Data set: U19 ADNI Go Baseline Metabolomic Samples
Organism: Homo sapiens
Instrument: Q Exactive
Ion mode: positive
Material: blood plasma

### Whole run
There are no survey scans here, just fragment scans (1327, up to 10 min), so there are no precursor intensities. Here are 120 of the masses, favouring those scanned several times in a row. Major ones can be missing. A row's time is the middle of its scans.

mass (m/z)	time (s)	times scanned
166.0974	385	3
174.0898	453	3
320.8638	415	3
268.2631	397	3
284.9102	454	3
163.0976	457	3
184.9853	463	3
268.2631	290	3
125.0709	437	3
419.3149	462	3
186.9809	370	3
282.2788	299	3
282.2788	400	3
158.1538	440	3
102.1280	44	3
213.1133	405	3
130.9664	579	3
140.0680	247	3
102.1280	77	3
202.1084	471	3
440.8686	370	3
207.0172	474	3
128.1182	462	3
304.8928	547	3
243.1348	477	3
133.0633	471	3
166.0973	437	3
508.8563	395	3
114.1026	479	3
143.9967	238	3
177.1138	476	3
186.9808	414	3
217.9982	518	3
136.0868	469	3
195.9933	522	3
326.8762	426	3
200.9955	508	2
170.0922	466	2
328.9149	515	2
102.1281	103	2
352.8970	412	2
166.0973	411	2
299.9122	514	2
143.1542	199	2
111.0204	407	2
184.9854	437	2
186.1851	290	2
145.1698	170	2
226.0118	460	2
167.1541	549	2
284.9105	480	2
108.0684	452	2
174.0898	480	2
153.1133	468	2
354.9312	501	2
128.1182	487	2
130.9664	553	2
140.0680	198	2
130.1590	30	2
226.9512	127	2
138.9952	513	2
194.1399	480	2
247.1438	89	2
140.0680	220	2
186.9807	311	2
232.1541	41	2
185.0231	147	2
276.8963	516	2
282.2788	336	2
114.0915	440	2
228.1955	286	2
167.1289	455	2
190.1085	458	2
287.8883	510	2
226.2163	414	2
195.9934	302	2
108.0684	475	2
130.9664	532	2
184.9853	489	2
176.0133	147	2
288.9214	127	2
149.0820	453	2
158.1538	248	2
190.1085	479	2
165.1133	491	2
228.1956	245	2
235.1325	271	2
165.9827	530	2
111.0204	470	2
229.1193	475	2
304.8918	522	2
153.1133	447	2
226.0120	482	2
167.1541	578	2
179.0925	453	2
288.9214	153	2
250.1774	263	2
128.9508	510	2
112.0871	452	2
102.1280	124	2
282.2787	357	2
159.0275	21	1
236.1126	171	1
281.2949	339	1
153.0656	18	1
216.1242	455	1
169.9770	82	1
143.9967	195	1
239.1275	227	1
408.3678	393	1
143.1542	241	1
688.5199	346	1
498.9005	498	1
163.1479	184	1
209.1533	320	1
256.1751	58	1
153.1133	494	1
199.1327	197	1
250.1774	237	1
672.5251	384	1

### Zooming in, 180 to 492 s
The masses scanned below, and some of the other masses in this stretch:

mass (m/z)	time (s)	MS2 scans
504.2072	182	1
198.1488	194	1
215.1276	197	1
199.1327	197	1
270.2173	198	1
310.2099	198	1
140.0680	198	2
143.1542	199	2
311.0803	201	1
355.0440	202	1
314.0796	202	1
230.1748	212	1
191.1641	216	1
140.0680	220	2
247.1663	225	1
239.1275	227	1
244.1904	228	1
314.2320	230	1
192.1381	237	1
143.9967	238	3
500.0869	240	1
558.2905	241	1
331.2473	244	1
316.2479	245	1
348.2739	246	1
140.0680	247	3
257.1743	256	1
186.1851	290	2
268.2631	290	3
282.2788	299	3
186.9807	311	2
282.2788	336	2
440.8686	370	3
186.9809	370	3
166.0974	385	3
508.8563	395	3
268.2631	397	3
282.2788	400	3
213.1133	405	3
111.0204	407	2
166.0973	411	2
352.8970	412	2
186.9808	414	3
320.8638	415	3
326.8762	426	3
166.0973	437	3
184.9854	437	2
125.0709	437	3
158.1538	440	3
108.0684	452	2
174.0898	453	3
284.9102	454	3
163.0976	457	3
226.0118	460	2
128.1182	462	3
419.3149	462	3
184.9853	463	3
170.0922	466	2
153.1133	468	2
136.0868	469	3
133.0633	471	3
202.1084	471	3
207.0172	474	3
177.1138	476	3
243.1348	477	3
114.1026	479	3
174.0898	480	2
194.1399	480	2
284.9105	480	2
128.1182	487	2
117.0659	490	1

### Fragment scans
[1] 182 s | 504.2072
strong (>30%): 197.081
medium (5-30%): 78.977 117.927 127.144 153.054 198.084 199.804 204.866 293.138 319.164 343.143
C22H34NO12+; most likely C22H30O12 as [M+NH4]+. No structure assigned. (p = 0.95).
Annotated peaks:
153.054 C8H9O3+
197.081 C10H13O4+
293.138 C16H21O5+

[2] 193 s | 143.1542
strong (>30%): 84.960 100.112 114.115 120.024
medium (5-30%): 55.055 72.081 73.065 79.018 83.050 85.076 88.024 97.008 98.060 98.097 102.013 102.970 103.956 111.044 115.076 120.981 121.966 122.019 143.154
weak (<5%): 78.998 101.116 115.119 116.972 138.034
C8H19N2+; most likely C8H18N2 as [M+H]+. No structure assigned. Some main peaks are unassigned, so the spectrum may be mixed.

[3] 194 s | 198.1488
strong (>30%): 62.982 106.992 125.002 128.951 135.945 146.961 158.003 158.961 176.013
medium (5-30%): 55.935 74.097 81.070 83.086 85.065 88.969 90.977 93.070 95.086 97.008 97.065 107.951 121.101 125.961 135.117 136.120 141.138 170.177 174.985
Best ion formula, uncertain: C11H20NO2+. This scan alone may not settle the call. Some main peaks are unassigned, so the spectrum may be mixed.

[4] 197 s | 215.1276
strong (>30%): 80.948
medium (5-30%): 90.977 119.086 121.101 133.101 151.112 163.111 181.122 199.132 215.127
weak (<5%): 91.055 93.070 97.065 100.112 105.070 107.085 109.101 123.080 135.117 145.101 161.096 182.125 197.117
Best ion formula, uncertain: C11H19O4+. Some main peaks are unassigned, so the spectrum may be mixed.

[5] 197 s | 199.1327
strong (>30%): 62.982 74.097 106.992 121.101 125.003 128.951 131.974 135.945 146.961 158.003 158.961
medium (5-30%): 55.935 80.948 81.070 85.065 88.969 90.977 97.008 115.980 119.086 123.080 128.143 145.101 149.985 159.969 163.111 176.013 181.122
C11H19O3+; most likely C11H18O3 as [M+H]+. No structure assigned. Some main peaks are unassigned, so the spectrum may be mixed.

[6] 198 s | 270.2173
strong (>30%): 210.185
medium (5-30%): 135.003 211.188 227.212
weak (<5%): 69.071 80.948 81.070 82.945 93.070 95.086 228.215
C14H28N3O2+; most likely C14H27N3O2 as [M+H]+. No structure assigned. (p = 0.88).
Annotated peaks:
81.070 C6H9+
210.185 C13H24NO+ loss of CH4N2O
227.212 C13H27N2O+ loss of HNCO

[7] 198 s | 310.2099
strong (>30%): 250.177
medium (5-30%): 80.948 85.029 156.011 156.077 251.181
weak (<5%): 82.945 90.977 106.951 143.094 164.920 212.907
Best ion formula, uncertain: C18H29O4+. The selected precursor is its M+1 isotope peak.

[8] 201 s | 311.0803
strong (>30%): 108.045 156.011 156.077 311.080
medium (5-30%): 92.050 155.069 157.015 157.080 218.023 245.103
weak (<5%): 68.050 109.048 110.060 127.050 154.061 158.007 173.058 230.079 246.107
[M+H]+ of Sulfadimethoxine (C12H14N4O4S); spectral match. COc1cc(NS(=O)(=O)c2ccc(N)cc2)nc(OC)n1 The spectrum does not separate it from Sulfadoxine (COc1ncnc(NS(=O)(=O)c2ccc(N)cc2)c1OC).
Annotated peaks:
92.050 C6H6N+
108.045 C6H6NO+
110.060 C6H8NO+
127.050 C5H7N2O2+
154.061 C6H8N3O2+
156.011 C6H6NO2S+
156.077 C6H10N3O2+
218.023 C6H8N3O4S+ loss of C6H7N
245.103 C12H13N4O2+ loss of H2O2S
311.080 C12H15N4O4S+ (precursor)

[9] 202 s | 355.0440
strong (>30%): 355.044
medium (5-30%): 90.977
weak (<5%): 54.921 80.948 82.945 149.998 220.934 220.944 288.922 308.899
Appears at about the same time as scan 8, and the two masses fit one molecule, C12H14N4O4S, as [M+H]+ there and [M+2Na-H]+ here. Going by this scan only: Likely inorganic or metal-containing ion. (p = 0.80)

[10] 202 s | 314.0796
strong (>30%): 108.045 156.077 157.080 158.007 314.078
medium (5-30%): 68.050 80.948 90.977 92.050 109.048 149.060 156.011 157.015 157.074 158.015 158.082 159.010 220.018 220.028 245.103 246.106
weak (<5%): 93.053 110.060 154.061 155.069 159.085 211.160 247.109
By mass alone: 156.077 C6H10N3O2+, 108.045 C6H6NO+, 92.050 C6H6N+. No formula scored well. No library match.

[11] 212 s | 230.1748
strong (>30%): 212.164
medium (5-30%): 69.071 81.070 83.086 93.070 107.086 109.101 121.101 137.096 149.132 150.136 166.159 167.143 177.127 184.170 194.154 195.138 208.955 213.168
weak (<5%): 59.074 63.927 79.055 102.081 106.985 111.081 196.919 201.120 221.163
C12H24NO3+; most likely C12H23NO3 as [M+H]+. No structure assigned. (p = 0.95). Class: Fatty Acyls.
Annotated peaks:
69.071 C5H9+
79.055 C6H7+
81.070 C6H9+
83.086 C6H11+
93.070 C7H9+
107.086 C8H11+
109.101 C8H13+
111.081 C7H11O+
121.101 C9H13+
137.096 C9H13O+
149.132 C11H17+
166.159 C11H20N+ loss of CH2O2 + H2O
167.143 C11H19O+ loss of CH5NO2
177.127 C12H17O+ loss of 2 H2O + NH3
184.170 C11H22NO+ loss of CH2O2
194.154 C12H20NO+ loss of 2 H2O
195.138 C12H19O2+ loss of H2O + NH3
212.164 C12H22NO2+ loss of H2O
Possible structures for C12H23NO3 [M+H]+ (probability):
12-amino-12-oxododecanoic acid, NC(=O)CCCCCCCCCCC(=O)O (in silico): 21%
other: 79%

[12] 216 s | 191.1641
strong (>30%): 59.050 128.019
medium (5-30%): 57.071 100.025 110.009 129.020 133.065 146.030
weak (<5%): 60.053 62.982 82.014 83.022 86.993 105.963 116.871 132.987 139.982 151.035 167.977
C10H23O3+; most likely C10H22O3 as [M+H]+. No structure assigned. (p = 0.92). Class: Organooxygen compounds.
Annotated peaks:
57.071 C4H9+
59.050 C3H7O+
Possible structures for C10H22O3 [M+H]+ (probability):
1-(1-butoxypropan-2-yloxy)propan-2-ol, CCCCOCC(C)OCC(C)O: 27%
2-(2-butoxypropoxy)propan-1-ol, CCCCOC(C)COC(C)CO: 5%
3-(3-butoxypropoxy)propan-1-ol, CCCCOCCCOCCCO (in silico): 3%
1-(2-butoxypropoxy)propan-2-ol, CCCCOC(C)COCC(C)O: 3%
other: 62%

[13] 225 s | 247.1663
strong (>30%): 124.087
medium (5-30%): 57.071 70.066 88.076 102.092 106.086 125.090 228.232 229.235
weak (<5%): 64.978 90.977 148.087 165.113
Composition C12H19N6+; not identified further. (p = 0.97).
Annotated peaks:
57.071 C4H9+
70.066 C4H8N+
124.087 C6H10N3+

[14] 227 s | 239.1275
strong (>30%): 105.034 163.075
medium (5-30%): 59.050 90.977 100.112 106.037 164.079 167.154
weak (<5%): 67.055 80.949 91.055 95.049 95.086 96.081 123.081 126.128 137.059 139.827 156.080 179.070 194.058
C13H19O4+; most likely C13H18O4 as [M+H]+. No structure assigned. (p = 0.97). Class: Benzene and substituted derivatives.
Annotated peaks:
59.050 C3H7O+
105.034 C7H5O+
163.075 C10H11O2+ loss of C3H8O2
179.070 C10H11O3+ loss of C3H8O
Possible structures for C13H18O4 [M+H]+ (probability):
1-(1-hydroxypropan-2-yloxy)propan-2-yl benzoate, CC(CO)OCC(C)OC(=O)c1ccccc1: 5%
3-(3-hydroxypropoxy)propyl benzoate, O=C(OCCCOCCCO)c1ccccc1: 4%
1-(2-hydroxypropoxy)propan-2-yl benzoate, CC(O)COCC(C)OC(=O)c1ccccc1: 3%
other: 88%

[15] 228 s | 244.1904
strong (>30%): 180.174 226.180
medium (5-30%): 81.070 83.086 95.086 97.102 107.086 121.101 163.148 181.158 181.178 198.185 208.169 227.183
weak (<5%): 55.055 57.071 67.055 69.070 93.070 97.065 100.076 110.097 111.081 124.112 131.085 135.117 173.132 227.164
C13H26NO3+; most likely C13H25NO3 as [M+H]+. No structure assigned. (p = 0.99). Class: Fatty Acyls.
Annotated peaks:
81.070 C6H9+
83.086 C6H11+
95.086 C7H11+
97.102 C7H13+
107.086 C8H11+
121.101 C9H13+
163.148 C12H19+
173.132 C13H17+
180.174 C12H22N+ loss of CH2O2 + H2O
181.158 C12H21O+ loss of CH5NO2
198.185 C12H24NO+ loss of CH2O2
208.169 C13H22NO+ loss of 2 H2O
226.180 C13H24NO2+ loss of H2O
Possible structures for C13H25NO3 [M+H]+ (probability):
13-amino-13-oxotridecanoic acid, NC(=O)CCCCCCCCCCCC(=O)O (in silico): 21%
other: 79%

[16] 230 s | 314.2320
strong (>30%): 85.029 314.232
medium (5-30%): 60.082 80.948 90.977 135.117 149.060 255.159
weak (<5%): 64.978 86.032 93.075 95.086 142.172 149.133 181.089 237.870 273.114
acylcarnitine; CAR 10:1; C17H31NO4; [M+H]+.
Annotated peaks:
60.082 C3H10N+
85.029 C4H5O2+
135.117 C10H15+
149.060 C9H9O2+
255.159 C14H23O4+ loss of C3H9N
314.232 C17H32NO4+ (precursor)

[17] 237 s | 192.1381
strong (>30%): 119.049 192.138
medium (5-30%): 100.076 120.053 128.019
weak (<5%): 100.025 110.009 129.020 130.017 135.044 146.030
Composition C12H18NO+; not identified further. (p = 1.00). Class: Benzene and substituted derivatives.
Annotated peaks:
100.076 C5H10NO+ loss of C7H8
119.049 C8H7O+ loss of C4H11N
192.138 C12H18NO+ (precursor)

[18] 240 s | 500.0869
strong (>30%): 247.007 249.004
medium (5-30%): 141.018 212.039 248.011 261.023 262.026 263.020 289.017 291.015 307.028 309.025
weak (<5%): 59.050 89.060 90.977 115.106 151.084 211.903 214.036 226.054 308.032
Composition C22H24Cl2NO8+; not identified further. (p = 0.91).
Annotated peaks:
59.050 C3H7O+
141.018 C6H5O4+
212.039 C14H9Cl+•
214.036 C8H8NO6+
247.007 C14H9Cl2+
249.004 C8H8ClNO6+•
261.023 C15H11Cl2+
307.028 C16H13Cl2O2+
309.025 C10H12ClNO8+•

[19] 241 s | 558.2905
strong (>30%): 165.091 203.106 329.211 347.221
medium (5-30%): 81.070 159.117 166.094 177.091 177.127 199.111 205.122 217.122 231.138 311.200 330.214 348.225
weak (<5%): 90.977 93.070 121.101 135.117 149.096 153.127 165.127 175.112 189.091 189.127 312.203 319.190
C27H44NO11+; most likely C27H40O11 as [M+NH4]+. No structure assigned. (p = 0.97).
Annotated peaks:
81.070 C6H9+
93.070 C7H9+
153.127 C10H17O+
159.117 C12H15+
165.091 C10H13O2+
177.091 C11H13O2+
177.127 C12H17O+
189.091 C12H13O2+
199.111 C14H15O+
203.106 C13H15O2+
205.122 C13H17O2+
217.122 C14H17O2+
231.138 C15H19O2+
319.190 C19H27O4+
329.211 C21H29O3+
347.221 C21H31O4+

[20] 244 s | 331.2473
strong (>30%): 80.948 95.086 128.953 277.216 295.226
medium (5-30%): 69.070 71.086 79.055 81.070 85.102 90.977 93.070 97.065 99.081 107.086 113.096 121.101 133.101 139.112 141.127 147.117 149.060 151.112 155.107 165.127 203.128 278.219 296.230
C18H35O5+; most likely C18H34O5 as [M+H]+. No structure assigned. (p = 0.97).
Annotated peaks:
69.070 C5H9+
71.086 C5H11+
79.055 C6H7+
81.070 C6H9+
85.102 C6H13+
93.070 C7H9+
95.086 C7H11+
97.065 C6H9O+
99.081 C6H11O+
107.086 C8H11+
113.096 C7H13O+
121.101 C9H13+
133.101 C10H13+
139.112 C9H15O+
141.127 C9H17O+
147.117 C11H15+
149.060 C9H9O2+
151.112 C10H15O+
155.107 C9H15O2+
165.127 C11H17O+
203.128 C10H19O4+
277.216 C18H29O2+ loss of 3 H2O
295.226 C18H31O3+ loss of 2 H2O

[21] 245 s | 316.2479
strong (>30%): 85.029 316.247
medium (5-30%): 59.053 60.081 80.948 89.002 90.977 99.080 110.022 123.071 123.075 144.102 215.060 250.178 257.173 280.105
Fragments are those of a acylcarnitine. Mass fits CAR 10:0, C17H33NO4, as [M+H]+.
Annotated peaks:
60.081 C3H10N+
85.029 C4H5O2+
99.080 C6H11O+
144.102 C7H14NO2+
316.247 C17H34NO4+ (precursor)

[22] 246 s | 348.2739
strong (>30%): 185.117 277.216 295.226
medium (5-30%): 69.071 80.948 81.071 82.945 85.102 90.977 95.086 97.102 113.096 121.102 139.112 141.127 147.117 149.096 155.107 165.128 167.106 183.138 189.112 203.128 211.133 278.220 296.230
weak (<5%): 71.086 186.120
Comes out with scan 20, and together they fit one molecule, C18H34O5, as [M+H]+ there and [M+NH4]+ here. A weak lead: FA 18:1;O3, C18H34O5, [M+NH4]+. (p = 0.56).
Annotated peaks:
69.071 C5H9+
71.086 C5H11+
81.071 C6H9+
85.102 C6H13+
95.086 C7H11+
97.102 C7H13+
113.096 C7H13O+
121.102 C9H13+
139.112 C9H15O+
141.127 C9H17O+
147.117 C11H15+
149.096 C10H13O+
155.107 C9H15O2+
165.128 C11H17O+
167.106 C10H15O2+
183.138 C11H19O2+
185.117 C10H17O3+
189.112 C9H17O4+
203.128 C10H19O4+
277.216 C18H29O2+
295.226 C18H31O3+ loss of 2 H2O + NH3

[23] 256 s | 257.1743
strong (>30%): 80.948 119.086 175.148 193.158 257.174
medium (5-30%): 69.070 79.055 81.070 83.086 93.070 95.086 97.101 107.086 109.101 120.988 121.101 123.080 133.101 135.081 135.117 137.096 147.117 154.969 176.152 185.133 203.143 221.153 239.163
C14H25O4+; most likely C14H24O4 as [M+H]+. No structure assigned. (p = 0.90).
Annotated peaks:
69.070 C5H9+
79.055 C6H7+
81.070 C6H9+
83.086 C6H11+
93.070 C7H9+
95.086 C7H11+
97.101 C7H13+
107.086 C8H11+
109.101 C8H13+
119.086 C9H11+
121.101 C9H13+
123.080 C8H11O+
133.101 C10H13+
135.081 C9H11O+
135.117 C10H15+
137.096 C9H13O+
147.117 C11H15+
175.148 C13H19+
185.133 C14H17+
193.158 C13H21O+ loss of CH2O2 + H2O
203.143 C14H19O+ loss of 3 H2O
221.153 C14H21O2+ loss of 2 H2O
239.163 C14H23O3+ loss of H2O
257.174 C14H25O4+ (precursor)

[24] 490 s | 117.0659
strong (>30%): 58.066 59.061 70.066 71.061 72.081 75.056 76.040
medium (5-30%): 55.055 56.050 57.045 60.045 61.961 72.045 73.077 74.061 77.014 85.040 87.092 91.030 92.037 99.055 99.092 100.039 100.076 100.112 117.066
Composition C4H9N2O2+; not identified further. (p = 1.00).
Annotated peaks:
56.050 C3H6N+ loss of CH3NO2
57.045 C2H5N2+ loss of C2H4O2
58.066 C3H8N+ loss of CHNO2
59.061 C2H7N2+ loss of C2H2O2
60.045 C2H6NO+ loss of C2H3NO
71.061 C3H7N2+ loss of CH2O2
72.045 C3H6NO+ loss of CH3NO
73.077 C3H9N2+ loss of CO2
74.061 C3H8NO+ loss of HNCO
75.056 C2H7N2O+ loss of C2H2O
76.040 C2H6NO2+ loss of C2H3N
85.040 C3H5N2O+ loss of CH4O
99.055 C4H7N2O+ loss of H2O
100.039 C4H6NO2+ loss of NH3
117.066 C4H9N2O2+ (precursor)

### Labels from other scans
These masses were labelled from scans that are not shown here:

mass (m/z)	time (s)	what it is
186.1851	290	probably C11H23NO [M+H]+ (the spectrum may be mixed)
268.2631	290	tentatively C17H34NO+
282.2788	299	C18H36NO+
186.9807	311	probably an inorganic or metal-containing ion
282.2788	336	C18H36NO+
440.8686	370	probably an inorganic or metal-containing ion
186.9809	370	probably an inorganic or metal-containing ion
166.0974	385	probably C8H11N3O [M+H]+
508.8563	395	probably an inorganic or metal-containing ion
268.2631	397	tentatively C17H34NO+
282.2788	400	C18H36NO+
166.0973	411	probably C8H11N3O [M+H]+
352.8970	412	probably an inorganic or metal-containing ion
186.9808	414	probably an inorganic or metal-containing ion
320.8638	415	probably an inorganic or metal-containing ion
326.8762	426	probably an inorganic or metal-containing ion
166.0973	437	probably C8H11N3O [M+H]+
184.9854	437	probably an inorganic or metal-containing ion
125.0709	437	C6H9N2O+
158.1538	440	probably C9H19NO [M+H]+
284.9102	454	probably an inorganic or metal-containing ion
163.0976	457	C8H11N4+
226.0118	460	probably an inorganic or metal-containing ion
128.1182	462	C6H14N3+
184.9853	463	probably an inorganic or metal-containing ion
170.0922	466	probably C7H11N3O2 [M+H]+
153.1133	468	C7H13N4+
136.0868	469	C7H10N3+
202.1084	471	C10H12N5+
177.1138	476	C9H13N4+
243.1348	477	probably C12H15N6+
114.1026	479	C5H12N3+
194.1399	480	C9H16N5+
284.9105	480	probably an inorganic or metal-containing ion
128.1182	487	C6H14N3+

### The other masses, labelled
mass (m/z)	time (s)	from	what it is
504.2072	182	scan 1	probably C22H30O12 [M+NH4]+
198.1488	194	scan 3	tentatively C11H20NO2+ (the spectrum may be mixed)
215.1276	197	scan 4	tentatively C11H19O4+ (the spectrum may be mixed)
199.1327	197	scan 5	probably C11H18O3 [M+H]+ (the spectrum may be mixed)
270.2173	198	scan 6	probably C14H27N3O2 [M+H]+
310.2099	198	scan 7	perhaps an isotope peak of C18H29O4+
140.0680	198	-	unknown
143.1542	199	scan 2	probably C8H18N2 [M+H]+ (the spectrum may be mixed)
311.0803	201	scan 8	putatively Sulfadimethoxine or an isomer, C12H14N4O4S [M+H]+, often an added standard
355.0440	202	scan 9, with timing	probably [M+2Na-H]+ of the molecule that gives 311.0803 (putatively Sulfadimethoxine or an isomer), often an added standard
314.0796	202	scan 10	unknown
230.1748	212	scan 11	probably C12H23NO3 [M+H]+
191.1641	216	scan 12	probably C10H22O3 [M+H]+
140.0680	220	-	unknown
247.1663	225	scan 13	C12H19N6+
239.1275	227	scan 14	probably C13H18O4 [M+H]+
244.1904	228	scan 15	probably C13H25NO3 [M+H]+
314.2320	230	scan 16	CAR 10:1, C17H31NO4 [M+H]+
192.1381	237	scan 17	C12H18NO+
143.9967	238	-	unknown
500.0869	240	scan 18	C22H24Cl2NO8+
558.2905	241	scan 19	probably C27H40O11 [M+NH4]+
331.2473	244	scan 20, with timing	probably [M+H]+ of the molecule that gives 348.2739 (tentatively FA 18:1;O3)
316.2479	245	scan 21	CAR 10:0, C17H33NO4 [M+H]+
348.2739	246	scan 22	tentatively FA 18:1;O3, C18H34O5 [M+NH4]+
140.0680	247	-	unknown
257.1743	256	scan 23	probably C14H24O4 [M+H]+
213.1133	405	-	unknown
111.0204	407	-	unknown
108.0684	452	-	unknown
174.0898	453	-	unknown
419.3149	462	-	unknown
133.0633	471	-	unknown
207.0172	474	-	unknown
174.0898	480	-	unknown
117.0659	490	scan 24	C4H9N2O2+

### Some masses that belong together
- At 201 s, 2 masses probably come from one molecule, putatively Sulfadimethoxine or an isomer (C12H14N4O4S), often an added standard: 311.0803 [M+H]+ and 355.0440 [M+2Na-H]+.
- At 246 s, 2 masses probably come from one molecule, tentatively FA 18:1;O3 (C18H34O5): 348.2739 [M+NH4]+ and 331.2473 [M+H]+.